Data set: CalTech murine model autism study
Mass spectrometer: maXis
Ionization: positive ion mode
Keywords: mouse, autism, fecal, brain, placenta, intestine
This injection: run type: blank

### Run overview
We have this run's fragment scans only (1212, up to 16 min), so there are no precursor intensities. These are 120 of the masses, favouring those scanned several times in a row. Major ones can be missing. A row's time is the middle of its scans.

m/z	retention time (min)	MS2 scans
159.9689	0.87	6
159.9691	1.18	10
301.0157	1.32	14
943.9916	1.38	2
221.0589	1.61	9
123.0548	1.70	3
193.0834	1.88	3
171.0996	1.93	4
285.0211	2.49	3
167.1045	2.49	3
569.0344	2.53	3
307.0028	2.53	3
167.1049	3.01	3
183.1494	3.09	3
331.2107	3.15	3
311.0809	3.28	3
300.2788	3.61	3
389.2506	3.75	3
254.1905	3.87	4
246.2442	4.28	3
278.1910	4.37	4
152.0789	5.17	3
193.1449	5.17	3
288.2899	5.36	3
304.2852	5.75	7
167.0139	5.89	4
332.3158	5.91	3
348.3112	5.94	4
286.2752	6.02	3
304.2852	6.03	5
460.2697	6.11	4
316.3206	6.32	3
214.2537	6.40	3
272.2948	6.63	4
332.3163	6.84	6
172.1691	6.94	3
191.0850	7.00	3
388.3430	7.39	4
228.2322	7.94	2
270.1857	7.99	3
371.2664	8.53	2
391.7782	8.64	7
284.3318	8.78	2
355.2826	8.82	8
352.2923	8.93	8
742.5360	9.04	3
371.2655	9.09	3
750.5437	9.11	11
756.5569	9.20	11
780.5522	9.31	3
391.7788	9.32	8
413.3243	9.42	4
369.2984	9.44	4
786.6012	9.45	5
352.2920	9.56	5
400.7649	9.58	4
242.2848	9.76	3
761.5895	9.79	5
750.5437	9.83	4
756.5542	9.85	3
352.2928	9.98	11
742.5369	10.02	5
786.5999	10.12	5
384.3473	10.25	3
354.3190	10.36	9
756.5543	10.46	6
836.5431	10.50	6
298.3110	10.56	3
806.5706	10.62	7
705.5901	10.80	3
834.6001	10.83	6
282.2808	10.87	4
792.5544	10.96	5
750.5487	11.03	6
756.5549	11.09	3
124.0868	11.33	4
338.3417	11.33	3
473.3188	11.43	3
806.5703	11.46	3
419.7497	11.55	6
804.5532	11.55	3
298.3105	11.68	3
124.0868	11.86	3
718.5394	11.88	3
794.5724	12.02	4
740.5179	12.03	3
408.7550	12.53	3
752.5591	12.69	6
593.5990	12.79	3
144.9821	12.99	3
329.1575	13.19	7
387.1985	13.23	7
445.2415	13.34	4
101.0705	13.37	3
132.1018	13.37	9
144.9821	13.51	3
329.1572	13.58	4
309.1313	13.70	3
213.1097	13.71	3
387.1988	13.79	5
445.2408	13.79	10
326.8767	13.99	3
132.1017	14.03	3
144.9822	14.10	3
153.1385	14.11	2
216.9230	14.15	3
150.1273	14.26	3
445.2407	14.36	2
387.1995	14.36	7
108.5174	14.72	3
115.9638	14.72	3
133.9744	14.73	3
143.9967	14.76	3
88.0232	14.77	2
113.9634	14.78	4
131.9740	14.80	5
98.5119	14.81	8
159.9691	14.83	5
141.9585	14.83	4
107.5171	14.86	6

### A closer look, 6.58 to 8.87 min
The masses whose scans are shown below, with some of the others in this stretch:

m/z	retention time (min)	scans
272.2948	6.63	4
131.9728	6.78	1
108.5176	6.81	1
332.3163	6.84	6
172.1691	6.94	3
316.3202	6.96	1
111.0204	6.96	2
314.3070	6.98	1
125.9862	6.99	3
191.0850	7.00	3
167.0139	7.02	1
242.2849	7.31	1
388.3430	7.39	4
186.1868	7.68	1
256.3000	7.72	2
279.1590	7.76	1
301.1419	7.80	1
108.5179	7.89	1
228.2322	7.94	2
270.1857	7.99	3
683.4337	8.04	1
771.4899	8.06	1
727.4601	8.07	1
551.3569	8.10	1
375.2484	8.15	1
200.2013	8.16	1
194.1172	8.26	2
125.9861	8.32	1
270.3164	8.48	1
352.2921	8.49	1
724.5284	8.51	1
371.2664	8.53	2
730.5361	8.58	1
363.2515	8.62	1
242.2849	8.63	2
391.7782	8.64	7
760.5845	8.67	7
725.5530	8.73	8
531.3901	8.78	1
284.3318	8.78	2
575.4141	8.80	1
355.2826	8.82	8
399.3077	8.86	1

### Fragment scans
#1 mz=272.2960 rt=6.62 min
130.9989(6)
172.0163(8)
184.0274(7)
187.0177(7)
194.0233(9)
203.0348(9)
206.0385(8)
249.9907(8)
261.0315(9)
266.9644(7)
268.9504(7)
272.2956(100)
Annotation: Best ion formula, uncertain: C17H38NO+. This scan alone may not settle the call.

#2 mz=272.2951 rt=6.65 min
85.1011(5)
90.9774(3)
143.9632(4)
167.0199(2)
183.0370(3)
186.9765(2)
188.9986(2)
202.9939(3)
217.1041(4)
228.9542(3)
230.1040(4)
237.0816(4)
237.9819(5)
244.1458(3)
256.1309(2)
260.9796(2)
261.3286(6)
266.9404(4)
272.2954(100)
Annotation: Best ion formula, uncertain: C17H38NO+. This scan alone may not settle the call.

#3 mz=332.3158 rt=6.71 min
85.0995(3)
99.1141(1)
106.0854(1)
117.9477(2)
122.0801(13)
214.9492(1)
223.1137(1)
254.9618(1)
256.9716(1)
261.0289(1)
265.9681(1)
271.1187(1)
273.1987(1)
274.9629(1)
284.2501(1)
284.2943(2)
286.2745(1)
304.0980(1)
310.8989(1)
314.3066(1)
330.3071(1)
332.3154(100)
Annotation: Best ion formula, uncertain: C19H42NO3+.
Annotated peaks:
  m/z 332.3154 C19H42NO3+ (precursor)
  m/z 314.3066 C19H40NO2+ (loss of H2O)
  m/z 286.2745 C17H36NO2+ (loss of C2H6O)
  m/z 284.2943 C18H38NO+ (loss of CH4O2)
  m/z 122.0801 C4H12NO3+
  m/z 106.0854 C4H12NO2+

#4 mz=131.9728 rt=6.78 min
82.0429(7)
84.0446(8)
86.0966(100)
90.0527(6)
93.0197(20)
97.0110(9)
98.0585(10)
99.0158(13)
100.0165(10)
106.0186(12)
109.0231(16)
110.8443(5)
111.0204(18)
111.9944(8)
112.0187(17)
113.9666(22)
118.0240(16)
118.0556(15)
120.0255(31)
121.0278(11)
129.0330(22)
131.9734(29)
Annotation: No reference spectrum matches. Formula: undetermined.

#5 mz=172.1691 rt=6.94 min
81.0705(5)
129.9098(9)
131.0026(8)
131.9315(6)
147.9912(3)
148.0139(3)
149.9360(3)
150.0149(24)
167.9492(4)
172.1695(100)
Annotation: Best ion formula, uncertain: C10H22NO+.

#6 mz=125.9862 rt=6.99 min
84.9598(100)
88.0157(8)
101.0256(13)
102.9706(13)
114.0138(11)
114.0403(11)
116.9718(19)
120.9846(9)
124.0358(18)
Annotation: Reads as inorganic or metal-containing ion.

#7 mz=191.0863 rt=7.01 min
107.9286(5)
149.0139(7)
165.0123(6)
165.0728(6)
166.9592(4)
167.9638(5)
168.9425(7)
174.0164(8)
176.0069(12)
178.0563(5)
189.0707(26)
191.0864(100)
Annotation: Best ion formula, uncertain: C15H11+. Possibly formed in the source.

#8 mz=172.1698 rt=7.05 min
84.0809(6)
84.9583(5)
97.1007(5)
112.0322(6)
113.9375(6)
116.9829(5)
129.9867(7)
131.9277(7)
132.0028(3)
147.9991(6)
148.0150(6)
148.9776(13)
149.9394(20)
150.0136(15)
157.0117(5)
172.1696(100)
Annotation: Best ion formula, uncertain: C10H22NO+. This scan alone may not settle the call.

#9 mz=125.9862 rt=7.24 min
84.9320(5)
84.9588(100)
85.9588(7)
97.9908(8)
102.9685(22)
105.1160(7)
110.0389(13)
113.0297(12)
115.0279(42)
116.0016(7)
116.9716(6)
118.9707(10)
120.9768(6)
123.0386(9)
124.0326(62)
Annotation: Reads as inorganic or metal-containing ion. This scan alone may not settle the call.

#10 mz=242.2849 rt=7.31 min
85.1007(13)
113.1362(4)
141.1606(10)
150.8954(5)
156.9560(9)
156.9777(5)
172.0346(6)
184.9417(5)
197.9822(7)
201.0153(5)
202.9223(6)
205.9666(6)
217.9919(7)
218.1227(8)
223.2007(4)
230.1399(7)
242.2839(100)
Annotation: Best ion formula, uncertain: C16H36N+.

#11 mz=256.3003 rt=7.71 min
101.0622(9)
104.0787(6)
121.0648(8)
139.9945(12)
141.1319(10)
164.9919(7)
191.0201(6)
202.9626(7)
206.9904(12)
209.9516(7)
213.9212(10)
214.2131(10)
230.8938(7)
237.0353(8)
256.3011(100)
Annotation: Best ion formula, uncertain: C17H38N+. This scan alone may not settle the call.

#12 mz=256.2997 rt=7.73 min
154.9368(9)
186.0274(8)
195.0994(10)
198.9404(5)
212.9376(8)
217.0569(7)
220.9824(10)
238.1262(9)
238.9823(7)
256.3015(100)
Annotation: Best ion formula, uncertain: C17H38N+.

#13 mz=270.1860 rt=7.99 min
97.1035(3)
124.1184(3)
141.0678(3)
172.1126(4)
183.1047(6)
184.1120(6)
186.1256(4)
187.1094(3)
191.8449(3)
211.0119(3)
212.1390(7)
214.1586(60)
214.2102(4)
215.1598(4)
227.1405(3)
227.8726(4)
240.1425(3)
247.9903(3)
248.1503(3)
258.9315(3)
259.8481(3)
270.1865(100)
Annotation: Likely formula C18H23NO ([M+H]+, ion C18H24NO+).
Annotated peaks:
  m/z 270.1865 C18H24NO+ (precursor)
  m/z 214.1586 C15H20N+ (loss of C3H4O)
  m/z 184.1120 C13H14N+ (loss of C5H10O)
  m/z 172.1126 C12H14N+ (loss of C6H10O)

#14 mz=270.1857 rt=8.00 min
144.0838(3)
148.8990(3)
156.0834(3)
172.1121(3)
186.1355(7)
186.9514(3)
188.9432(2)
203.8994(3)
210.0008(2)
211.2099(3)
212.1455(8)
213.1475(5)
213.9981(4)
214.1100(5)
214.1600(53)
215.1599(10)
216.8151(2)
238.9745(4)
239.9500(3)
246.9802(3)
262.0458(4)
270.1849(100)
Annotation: Best ion formula, uncertain: C18H24NO+.
Annotated peaks:
  m/z 270.1849 C18H24NO+ (precursor)
  m/z 214.1600 C15H20N+ (loss of C3H4O)
  m/z 172.1121 C12H14N+ (loss of C6H10O)

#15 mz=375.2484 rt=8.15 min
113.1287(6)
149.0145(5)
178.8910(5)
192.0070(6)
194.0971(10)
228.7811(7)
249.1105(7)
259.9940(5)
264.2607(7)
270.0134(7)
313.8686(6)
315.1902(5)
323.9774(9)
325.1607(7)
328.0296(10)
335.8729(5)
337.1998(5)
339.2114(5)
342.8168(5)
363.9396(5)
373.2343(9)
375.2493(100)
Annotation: Best ion formula, uncertain: C21H36NaO4+. This scan alone may not settle the call.

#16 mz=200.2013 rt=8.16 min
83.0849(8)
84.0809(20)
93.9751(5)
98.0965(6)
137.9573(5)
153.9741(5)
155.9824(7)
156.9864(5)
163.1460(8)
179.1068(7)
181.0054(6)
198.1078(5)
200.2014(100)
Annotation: Likely formula C12H25NO ([M+H]+, ion C12H26NO+).

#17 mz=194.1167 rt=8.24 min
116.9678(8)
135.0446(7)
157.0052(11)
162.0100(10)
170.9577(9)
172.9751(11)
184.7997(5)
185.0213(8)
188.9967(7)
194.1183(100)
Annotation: Best ion formula, uncertain: C11H16NO2+. This scan alone may not settle the call.

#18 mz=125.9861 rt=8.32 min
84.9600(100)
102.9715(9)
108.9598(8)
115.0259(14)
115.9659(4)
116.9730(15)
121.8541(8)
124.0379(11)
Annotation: Reads as inorganic or metal-containing ion.

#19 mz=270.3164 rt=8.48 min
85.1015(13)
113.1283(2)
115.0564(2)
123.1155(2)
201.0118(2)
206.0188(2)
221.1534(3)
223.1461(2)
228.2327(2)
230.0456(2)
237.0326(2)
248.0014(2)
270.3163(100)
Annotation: The ion is C18H40N+.

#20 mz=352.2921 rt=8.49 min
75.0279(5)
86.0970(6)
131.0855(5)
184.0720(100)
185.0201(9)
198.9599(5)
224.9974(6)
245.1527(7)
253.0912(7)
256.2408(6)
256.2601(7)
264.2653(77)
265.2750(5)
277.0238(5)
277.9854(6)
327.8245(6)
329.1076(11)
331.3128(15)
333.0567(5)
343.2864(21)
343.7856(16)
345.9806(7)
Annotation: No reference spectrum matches. Formula: undetermined.

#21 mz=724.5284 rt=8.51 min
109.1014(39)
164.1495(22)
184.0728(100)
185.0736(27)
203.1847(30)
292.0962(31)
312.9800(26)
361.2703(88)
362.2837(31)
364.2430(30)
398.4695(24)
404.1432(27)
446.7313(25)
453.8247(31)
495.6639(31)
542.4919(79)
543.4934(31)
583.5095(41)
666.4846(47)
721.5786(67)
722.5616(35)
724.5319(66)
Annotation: Best ion formula, uncertain: C41H75NO7P+.

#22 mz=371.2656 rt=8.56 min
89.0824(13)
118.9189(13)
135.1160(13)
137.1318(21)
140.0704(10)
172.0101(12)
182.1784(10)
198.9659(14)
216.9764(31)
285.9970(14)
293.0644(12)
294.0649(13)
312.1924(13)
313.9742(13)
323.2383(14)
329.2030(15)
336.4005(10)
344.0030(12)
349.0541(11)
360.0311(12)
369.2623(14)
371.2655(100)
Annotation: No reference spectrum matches. Formula: undetermined. Neutral losses: C3H9N to 312.1924.

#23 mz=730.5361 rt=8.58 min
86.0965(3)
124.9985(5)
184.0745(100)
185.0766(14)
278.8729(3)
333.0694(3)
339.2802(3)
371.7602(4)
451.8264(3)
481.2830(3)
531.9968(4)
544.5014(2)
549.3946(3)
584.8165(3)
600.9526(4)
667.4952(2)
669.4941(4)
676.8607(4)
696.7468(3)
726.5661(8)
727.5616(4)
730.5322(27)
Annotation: [M+H]+ of PC 32:2, C40H76NO8P (rule-based lipid annotation).
Annotated peaks:
  m/z 730.5322 C40H77NO8P+ (precursor)
  m/z 124.9985 C2H6O4P+

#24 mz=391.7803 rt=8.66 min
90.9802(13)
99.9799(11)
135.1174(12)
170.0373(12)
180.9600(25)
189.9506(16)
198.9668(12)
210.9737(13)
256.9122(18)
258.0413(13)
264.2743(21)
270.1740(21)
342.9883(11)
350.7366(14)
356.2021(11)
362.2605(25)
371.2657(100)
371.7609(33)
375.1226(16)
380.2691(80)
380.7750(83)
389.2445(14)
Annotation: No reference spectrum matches. Formula: undetermined.

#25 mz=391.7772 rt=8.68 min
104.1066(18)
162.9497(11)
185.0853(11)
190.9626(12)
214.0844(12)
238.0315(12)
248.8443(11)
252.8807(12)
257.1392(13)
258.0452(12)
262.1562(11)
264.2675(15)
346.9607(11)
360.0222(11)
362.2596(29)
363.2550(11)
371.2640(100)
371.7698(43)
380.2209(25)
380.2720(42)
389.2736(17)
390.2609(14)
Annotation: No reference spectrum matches. Formula: undetermined. Neutral losses: HF to 371.7698.

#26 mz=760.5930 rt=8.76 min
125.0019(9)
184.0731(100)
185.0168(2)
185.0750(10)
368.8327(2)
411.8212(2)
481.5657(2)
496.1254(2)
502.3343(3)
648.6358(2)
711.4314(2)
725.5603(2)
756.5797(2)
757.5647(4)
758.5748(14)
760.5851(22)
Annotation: Tentatively the lipid SM 36:3;O3 (C41H79N2O7P, [M+NH4]+).
Annotated peaks:
  m/z 184.0731 C5H15NO4P+

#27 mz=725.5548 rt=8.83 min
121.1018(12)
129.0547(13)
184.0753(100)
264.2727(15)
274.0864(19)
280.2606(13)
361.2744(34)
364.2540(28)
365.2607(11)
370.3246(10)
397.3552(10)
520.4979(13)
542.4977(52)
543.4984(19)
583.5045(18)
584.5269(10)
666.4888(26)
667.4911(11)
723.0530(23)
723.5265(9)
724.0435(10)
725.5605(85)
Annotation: Tentatively the lipid SM 36:4;O2 (C41H77N2O6P, [M+H]+).
Annotated peaks:
  m/z 725.5605 C41H78N2O6P+ (precursor)
  m/z 666.4888 C38H69NO6P+ (loss of C3H9N)
  m/z 280.2606 C18H34NO+
  m/z 184.0753 C12H10NO+
  m/z 129.0547 C6H9O3+
  m/z 121.1018 C9H13+

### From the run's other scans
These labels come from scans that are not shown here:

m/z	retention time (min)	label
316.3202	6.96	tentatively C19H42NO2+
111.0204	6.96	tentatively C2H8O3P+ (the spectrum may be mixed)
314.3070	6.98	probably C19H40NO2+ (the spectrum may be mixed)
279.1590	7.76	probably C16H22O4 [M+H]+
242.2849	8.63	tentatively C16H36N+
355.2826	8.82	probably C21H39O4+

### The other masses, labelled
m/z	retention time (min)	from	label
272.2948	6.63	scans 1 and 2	tentatively C17H38NO+
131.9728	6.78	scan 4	unknown
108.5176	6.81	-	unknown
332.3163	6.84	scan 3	tentatively C19H42NO3+
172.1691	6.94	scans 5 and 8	tentatively C10H22NO+
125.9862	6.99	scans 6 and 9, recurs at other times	probably an inorganic or metal-containing ion (perhaps background, or a peak's tail)
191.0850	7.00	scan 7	tentatively C15H11+
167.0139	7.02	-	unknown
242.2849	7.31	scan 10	tentatively C16H36N+
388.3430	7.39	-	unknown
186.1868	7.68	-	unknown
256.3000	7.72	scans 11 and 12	tentatively C17H38N+
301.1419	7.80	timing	probably [M+Na]+ of the molecule that gives 279.1590 (C16H22O4)
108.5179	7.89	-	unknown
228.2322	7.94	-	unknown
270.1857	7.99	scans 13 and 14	probably C18H23NO [M+H]+
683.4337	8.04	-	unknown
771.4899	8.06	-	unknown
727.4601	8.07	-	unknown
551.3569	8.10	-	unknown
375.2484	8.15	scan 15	tentatively C21H36NaO4+
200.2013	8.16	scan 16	probably C12H25NO [M+H]+
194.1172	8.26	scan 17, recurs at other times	tentatively C11H16NO2+ (perhaps background, or a peak's tail)
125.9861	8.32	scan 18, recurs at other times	probably an inorganic or metal-containing ion (perhaps background, or a peak's tail)
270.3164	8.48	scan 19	probably C18H40N+
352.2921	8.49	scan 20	unknown
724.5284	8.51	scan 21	tentatively C41H75NO7P+
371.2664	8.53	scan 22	unknown
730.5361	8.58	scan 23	PC 32:2, C40H76NO8P [M+H]+
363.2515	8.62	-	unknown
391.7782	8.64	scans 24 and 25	unknown
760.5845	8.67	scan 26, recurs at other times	tentatively SM 36:3;O3, C41H79N2O7P [M+NH4]+ (perhaps background, or a peak's tail)
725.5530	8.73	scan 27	tentatively SM 36:4;O2, C41H77N2O6P [M+H]+
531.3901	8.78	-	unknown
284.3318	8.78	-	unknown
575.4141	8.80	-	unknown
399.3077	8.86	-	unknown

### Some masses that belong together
- At 7.76 min, 2 masses probably come from one molecule, C16H22O4: 279.1590 [M+H]+ and 301.1419 [M+Na]+.